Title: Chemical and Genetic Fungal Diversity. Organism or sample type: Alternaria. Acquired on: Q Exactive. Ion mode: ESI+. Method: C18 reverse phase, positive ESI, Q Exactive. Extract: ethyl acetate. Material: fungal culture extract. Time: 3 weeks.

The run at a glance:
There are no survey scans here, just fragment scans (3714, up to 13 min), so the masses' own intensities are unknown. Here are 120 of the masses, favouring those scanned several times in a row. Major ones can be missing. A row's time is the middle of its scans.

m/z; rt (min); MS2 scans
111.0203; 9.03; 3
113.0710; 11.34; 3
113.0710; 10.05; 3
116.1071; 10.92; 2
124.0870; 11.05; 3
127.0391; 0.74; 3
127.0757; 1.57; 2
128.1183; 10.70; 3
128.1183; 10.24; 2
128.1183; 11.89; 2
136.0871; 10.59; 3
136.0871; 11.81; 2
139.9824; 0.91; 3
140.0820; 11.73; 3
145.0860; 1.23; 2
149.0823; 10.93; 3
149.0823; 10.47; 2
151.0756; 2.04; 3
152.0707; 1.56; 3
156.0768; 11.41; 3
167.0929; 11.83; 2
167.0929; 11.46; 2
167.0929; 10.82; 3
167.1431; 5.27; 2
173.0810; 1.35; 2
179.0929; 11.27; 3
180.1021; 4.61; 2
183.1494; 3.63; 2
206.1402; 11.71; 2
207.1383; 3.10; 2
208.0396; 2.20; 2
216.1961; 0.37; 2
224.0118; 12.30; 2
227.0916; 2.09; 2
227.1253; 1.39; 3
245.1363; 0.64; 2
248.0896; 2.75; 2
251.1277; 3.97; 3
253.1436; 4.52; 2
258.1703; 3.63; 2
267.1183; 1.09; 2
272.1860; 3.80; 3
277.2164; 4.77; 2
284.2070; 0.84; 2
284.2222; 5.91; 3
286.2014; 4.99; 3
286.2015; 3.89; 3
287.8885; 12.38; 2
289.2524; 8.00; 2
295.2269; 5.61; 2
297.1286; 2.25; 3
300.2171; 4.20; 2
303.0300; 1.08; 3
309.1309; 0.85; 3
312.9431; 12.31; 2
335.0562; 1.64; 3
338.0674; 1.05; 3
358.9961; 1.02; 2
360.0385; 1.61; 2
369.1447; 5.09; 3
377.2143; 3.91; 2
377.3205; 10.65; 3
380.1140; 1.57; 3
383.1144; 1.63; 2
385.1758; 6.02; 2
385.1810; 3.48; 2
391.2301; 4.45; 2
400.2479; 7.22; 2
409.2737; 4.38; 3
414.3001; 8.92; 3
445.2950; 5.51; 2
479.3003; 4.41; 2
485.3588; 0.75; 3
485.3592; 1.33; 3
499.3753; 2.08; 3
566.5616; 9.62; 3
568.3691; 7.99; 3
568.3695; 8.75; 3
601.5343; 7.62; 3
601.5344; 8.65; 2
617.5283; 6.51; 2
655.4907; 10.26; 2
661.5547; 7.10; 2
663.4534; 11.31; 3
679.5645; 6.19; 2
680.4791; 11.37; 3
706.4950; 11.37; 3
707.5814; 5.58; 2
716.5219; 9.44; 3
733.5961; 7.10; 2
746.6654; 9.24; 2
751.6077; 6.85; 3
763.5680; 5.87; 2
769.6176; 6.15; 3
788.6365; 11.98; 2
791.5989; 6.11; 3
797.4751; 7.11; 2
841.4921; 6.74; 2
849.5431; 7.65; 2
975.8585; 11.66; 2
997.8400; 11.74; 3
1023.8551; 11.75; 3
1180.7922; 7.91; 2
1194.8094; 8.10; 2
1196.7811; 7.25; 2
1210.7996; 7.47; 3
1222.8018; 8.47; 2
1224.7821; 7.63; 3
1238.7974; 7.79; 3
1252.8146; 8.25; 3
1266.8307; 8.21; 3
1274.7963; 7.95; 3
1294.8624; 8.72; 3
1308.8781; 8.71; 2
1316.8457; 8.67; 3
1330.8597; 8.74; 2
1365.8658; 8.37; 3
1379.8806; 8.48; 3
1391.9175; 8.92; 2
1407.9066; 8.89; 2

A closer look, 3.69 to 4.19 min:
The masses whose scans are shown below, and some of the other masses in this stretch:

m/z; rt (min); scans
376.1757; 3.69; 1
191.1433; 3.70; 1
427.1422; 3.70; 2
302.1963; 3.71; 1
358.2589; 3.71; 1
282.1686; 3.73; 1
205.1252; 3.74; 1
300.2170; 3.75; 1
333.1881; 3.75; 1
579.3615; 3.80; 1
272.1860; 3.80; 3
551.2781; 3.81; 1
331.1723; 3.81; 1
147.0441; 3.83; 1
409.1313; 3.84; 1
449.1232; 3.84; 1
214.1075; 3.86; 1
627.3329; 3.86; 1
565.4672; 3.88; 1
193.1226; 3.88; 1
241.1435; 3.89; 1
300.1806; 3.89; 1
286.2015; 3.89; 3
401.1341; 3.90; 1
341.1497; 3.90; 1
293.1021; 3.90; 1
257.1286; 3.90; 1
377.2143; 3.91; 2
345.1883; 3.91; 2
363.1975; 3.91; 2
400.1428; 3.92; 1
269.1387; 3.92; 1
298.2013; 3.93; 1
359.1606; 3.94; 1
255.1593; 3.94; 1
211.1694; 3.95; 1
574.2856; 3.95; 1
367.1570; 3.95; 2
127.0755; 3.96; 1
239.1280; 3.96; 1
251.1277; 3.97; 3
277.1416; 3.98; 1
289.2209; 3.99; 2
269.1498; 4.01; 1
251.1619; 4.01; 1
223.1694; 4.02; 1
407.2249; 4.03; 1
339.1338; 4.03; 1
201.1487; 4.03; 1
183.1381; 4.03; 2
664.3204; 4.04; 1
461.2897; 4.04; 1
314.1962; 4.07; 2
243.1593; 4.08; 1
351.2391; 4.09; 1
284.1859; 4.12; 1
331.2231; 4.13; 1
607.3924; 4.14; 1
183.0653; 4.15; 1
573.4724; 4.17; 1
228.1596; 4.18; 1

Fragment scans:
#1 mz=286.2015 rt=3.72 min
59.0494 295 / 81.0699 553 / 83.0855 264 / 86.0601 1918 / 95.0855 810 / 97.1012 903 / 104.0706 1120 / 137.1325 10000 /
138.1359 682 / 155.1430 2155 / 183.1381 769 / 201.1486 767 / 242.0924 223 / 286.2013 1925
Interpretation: Composition C15H28NO4+; not identified further. Confidence 1.00.

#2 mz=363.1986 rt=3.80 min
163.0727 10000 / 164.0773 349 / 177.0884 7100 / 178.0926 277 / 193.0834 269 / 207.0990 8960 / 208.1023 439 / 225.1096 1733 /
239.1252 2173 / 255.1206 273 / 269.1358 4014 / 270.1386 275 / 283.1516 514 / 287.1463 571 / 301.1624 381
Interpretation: C13H27N6O6+; most likely C13H26N6O6 as [M+H]+. No structure assigned. Confidence 0.94. Likely class: Organonitrogen compounds.
Possible structures for C13H26N6O6 [M+H]+ (probability):
0.46 COCN(CO)c1nc(N(CO)COC)nc(N(COC)COC)n1
0.23 COCN(COC)c1nc(N(CO)CO)nc(N(COC)COC)n1
0.31 something else

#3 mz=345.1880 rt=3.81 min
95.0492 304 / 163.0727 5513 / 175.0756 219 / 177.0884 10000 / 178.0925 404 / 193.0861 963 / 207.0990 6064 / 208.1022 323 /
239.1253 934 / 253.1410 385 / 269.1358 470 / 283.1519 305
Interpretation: Comes out with scan 2, and the two masses fit one molecule, C13H26N6O6, as [M+H]+ there and [M+H-H2O]+ here. Without that clue: Ion formula probably C15H30NaO7+. This ion alone may not settle the call. Confidence 0.51.

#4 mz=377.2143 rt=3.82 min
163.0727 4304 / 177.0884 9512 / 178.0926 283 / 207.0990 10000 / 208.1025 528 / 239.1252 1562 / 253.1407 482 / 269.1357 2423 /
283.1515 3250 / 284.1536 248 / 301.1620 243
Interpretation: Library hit: COCN(CO)c1nc(N(COC)COC)nc(N(COC)COC)n1; C14H28N6O6; [M+H]+.

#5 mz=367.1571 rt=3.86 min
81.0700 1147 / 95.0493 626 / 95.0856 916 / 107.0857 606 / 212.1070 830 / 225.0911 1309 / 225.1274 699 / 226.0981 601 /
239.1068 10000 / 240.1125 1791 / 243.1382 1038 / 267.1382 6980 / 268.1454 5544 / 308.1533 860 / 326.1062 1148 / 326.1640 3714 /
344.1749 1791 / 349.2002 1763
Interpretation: Fragments with one fitting formula: 107.0857 C8H11+, 95.0856 C7H11+, 95.0493 C6H7O+, 81.0700 C6H9+. No confident formula. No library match.

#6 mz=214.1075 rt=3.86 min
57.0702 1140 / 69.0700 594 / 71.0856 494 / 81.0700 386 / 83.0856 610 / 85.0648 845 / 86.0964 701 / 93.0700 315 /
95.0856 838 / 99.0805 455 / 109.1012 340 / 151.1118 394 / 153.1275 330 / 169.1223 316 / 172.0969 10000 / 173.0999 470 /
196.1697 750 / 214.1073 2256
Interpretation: Composition C10H16NO4+; not identified further. Confidence 1.00.

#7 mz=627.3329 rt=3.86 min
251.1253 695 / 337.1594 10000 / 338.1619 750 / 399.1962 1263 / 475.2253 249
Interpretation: No confident formula. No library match.

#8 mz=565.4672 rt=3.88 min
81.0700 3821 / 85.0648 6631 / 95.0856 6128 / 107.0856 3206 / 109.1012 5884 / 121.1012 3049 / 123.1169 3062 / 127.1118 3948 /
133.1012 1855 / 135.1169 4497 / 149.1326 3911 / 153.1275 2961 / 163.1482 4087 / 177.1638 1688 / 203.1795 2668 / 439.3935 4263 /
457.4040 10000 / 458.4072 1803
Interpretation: Fragments with one fitting formula: 163.1482 C12H19+, 127.1118 C8H15O+, 109.1012 C8H13+, 95.0856 C7H11+, 85.0648 C5H9O+. No confident formula. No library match.

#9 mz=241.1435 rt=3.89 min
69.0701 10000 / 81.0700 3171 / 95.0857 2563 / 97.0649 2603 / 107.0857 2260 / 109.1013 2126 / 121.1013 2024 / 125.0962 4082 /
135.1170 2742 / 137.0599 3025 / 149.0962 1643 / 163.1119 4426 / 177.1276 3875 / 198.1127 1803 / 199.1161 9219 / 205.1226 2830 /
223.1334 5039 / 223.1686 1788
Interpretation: Precursor loses H2O to 223.1334, 2 H2O to 205.1226, CH2O2 + H2O to 177.1276, C6H10O4 to 95.0857. C13H21O4+; most likely C13H20O4 as [M+H]+. No structure assigned. Confidence 0.85.
Possible structures for C13H20O4 [M+H]+ (probability):
0.07 Mycenolide A, CC(=O)C(C)(O)CCCCCC1C=CC(=O)O1
0.06 10-hydroxy-10-methyl-9-oxo-dodec-2-en-1,4-olide, CCC(C)(O)C(=O)CCCCC1C=CC(=O)O1
0.87 something else

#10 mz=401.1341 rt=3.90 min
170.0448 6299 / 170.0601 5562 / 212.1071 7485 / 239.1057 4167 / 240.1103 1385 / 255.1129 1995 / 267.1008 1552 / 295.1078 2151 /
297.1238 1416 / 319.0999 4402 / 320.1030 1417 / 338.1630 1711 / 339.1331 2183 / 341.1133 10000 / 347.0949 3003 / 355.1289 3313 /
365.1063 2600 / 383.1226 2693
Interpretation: Precursor loses H2O to 383.1226, CH2O2 to 355.1289, C2H4O2 to 341.1133. C20H21N2O7+; most likely C20H20N2O7 as [M+H]+. No structure assigned. Confidence 0.89.
Possible structures for C20H20N2O7 [M+H]+ (probability):
0.06 2-demethylsperadine F, CC(=O)C1(O)C(=O)N2C(C)(C)C3Cc4cccc5c4C4(OC1(O)C2(O)C34)C(=O)N5
0.06 Chrundudine H, CC1(O)OC23C(=O)OC45C(=O)Nc6cccc(c64)CC(C52)C(C)(C)N3C(=O)C1O
0.88 something else

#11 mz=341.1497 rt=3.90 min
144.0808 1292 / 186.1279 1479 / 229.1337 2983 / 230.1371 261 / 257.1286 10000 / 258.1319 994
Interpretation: C19H21N2O4+; most likely C19H20N2O4 as [M+H]+. No structure assigned. Confidence 0.78.

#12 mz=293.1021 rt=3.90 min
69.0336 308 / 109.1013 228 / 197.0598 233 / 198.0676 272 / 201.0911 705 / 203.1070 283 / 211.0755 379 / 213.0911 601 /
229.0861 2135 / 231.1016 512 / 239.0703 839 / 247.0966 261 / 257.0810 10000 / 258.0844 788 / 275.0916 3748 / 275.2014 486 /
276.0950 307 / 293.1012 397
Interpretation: Tentative: Altenuene (C15H16O6, [M+H]+), COc1cc(O)c2c(c1)C1=CC(O)C(O)CC1(C)OC2=O, or a close isomer.

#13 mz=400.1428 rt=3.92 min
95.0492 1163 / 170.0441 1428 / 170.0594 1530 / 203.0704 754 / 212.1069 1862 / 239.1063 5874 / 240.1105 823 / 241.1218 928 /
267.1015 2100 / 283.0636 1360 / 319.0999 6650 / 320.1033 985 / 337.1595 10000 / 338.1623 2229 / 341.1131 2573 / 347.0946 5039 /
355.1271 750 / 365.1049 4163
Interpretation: Precursor loses H2O + NH3 to 365.1049. C18H26NO7S+; most likely C18H22O7S as [M+NH4]+. No structure assigned. Confidence 0.97.

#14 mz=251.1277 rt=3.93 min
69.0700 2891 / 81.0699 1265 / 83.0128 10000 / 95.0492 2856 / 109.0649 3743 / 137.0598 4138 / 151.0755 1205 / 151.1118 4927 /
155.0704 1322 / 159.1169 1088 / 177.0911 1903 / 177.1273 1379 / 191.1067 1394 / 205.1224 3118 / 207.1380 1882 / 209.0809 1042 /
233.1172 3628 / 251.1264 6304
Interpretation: Composition C14H19O4+; not identified further. Confidence 1.00.

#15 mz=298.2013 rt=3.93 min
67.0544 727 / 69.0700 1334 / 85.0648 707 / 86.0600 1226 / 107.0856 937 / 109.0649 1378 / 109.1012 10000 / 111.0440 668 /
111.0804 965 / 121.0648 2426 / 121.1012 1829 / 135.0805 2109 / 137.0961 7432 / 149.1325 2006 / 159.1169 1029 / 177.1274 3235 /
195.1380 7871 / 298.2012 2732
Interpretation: Composition C16H28NO4+; not identified further. Confidence 1.00.

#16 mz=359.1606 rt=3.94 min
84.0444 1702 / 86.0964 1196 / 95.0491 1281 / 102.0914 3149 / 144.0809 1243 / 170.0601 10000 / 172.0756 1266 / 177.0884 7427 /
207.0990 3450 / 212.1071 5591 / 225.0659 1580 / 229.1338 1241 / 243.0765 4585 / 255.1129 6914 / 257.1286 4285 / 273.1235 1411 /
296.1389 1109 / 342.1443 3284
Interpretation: Fragments with one fitting formula: 144.0809 C10H10N+, 102.0914 C5H12NO+, 95.0491 C6H7O+, 86.0964 C5H12N+, 84.0444 C4H6NO+. Possible markers: 84.0444 (glutamate or glutamine fragment). No confident formula. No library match.

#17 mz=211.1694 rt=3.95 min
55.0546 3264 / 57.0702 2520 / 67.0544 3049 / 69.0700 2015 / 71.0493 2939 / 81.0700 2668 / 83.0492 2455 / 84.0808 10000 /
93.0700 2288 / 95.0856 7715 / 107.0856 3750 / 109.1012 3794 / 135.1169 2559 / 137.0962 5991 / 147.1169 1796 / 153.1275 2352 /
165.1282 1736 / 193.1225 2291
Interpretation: Precursor loses C2H6O to 165.1282. Fragments with one fitting formula: 137.0962 C9H13O+, 109.1012 C8H13+, 107.0856 C8H11+, 95.0856 C7H11+, 55.0546 C4H7+. No confident formula. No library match.

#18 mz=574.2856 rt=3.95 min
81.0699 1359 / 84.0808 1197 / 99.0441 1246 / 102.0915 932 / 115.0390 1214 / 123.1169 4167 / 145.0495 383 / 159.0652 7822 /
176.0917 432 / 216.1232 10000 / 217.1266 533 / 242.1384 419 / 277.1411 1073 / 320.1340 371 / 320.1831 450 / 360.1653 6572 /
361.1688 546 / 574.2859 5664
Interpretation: Ion formula probably C27H44NO12+. Confidence 0.78.

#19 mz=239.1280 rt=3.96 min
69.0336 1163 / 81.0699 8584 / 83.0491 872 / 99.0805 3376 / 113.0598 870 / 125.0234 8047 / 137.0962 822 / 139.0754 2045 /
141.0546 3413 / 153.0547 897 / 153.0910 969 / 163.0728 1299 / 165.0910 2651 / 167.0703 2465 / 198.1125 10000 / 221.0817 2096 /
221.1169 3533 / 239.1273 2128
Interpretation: Precursor loses H2O to 221.1169. C13H19O4+; most likely C13H18O4 as [M+H]+. No structure assigned. Confidence 0.94.
Possible structures for C13H18O4 [M+H]+ (probability):
0.14 CC=CCCC(O)Cc1cc(O)c(C)c(=O)o1
0.86 something else

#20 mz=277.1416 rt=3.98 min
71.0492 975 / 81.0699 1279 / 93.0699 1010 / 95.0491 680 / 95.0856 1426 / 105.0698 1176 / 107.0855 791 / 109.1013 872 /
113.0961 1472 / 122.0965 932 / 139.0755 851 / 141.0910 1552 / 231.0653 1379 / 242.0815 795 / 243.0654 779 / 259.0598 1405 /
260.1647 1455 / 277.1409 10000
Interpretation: The ion at 139.0755 would be the monomer if this is a proton-bound dimer. Fragments with one fitting formula: 141.0910 C8H13O2+, 113.0961 C7H13O+, 105.0698 C8H9+, 95.0856 C7H11+, 81.0699 C6H9+. No confident formula. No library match.

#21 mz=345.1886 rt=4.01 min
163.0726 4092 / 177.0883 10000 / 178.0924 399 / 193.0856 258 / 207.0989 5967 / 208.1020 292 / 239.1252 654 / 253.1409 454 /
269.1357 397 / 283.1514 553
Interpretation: This mass peaks at the same time as that of scan 2, and the two masses fit one molecule, C13H26N6O6, as [M+H]+ there and [M+H-H2O]+ here. The ion is then C13H25N6O5+.

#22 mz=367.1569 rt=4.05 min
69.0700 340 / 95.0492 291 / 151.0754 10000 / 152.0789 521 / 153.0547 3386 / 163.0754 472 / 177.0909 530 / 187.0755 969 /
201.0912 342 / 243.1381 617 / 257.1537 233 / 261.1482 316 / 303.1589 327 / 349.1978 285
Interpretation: Fragments with one fitting formula: 153.0547 C8H9O3+. Candidate ion formulas, none certain: C19H27O5S+, score 0.60. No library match.

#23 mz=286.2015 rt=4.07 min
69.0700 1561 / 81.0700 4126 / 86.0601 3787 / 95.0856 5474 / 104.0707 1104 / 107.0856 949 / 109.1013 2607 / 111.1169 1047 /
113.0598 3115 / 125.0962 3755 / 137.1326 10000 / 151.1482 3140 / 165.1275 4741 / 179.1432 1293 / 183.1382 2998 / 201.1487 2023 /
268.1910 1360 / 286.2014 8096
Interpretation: Composition C15H28NO4+; not identified further. Confidence 1.00.

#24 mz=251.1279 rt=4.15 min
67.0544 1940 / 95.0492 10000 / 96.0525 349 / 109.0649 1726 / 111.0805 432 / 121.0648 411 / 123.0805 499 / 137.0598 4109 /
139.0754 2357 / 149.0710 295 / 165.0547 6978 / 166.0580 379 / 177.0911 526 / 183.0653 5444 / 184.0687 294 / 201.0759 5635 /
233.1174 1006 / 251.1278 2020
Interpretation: C14H19O4+; most likely C14H18O4 as [M+H]+. No structure assigned. Confidence 0.96.

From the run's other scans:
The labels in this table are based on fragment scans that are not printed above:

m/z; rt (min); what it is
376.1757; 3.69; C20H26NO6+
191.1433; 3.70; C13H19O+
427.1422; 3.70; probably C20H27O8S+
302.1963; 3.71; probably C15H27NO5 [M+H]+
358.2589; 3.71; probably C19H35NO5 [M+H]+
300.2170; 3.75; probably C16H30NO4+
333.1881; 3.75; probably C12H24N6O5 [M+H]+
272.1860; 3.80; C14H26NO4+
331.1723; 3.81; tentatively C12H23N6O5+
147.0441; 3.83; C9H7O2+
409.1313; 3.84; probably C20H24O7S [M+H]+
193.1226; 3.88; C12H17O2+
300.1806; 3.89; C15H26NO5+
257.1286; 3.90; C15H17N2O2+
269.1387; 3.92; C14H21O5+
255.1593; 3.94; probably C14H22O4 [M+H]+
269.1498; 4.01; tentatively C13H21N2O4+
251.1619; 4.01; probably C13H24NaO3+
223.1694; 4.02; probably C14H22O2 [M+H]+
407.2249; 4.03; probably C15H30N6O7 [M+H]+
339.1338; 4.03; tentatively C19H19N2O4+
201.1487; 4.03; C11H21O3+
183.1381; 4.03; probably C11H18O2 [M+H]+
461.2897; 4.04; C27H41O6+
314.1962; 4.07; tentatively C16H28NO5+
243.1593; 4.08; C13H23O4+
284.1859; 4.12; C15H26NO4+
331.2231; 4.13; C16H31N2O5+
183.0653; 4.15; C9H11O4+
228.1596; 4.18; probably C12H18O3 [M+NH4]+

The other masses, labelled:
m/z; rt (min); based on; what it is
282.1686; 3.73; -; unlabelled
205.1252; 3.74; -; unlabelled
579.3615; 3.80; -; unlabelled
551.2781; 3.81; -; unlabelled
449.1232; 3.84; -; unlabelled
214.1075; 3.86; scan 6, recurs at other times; C10H16NO4+ (perhaps background, or a peak's tail)
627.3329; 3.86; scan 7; unlabelled
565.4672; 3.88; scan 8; unlabelled
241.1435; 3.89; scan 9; probably C13H20O4 [M+H]+
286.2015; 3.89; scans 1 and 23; C15H28NO4+
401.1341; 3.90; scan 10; probably C20H20N2O7 [M+H]+
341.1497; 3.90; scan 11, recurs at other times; probably C19H20N2O4 [M+H]+ (perhaps background, or a peak's tail)
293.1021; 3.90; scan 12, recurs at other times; tentatively Altenuene or an isomer, C15H16O6 [M+H]+ (perhaps background, or a peak's tail)
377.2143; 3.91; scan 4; putatively COCN(CO)c1nc(N(COC)COC)nc(N(COC)COC)n1, C14H28N6O6 [M+H]+, usually a lab contaminant
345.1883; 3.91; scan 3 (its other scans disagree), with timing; tentatively C15H30NaO7+, though it may just be [M+H-H2O]+ of the molecule that gives 363.1975 (C13H26N6O6)
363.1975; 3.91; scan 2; probably C13H26N6O6 [M+H]+
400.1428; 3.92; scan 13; probably C18H22O7S [M+NH4]+
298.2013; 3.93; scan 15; C16H28NO4+
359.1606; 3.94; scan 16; unlabelled
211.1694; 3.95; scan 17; unlabelled
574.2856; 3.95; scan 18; tentatively C27H44NO12+
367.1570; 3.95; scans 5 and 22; unlabelled
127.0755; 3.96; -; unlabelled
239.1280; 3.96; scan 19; probably C13H18O4 [M+H]+
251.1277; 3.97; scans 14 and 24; probably C14H18O4 [M+H]+
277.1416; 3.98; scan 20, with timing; probably [M+Na]+ of the molecule that gives 255.1593 (C14H22O4)
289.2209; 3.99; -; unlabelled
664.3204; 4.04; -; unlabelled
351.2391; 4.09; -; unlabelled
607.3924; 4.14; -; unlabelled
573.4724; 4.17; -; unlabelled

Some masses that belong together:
- At 3.94 min, 2 masses probably come from one molecule, C14H22O4: 255.1593 [M+H]+ and 277.1416 [M+Na]+.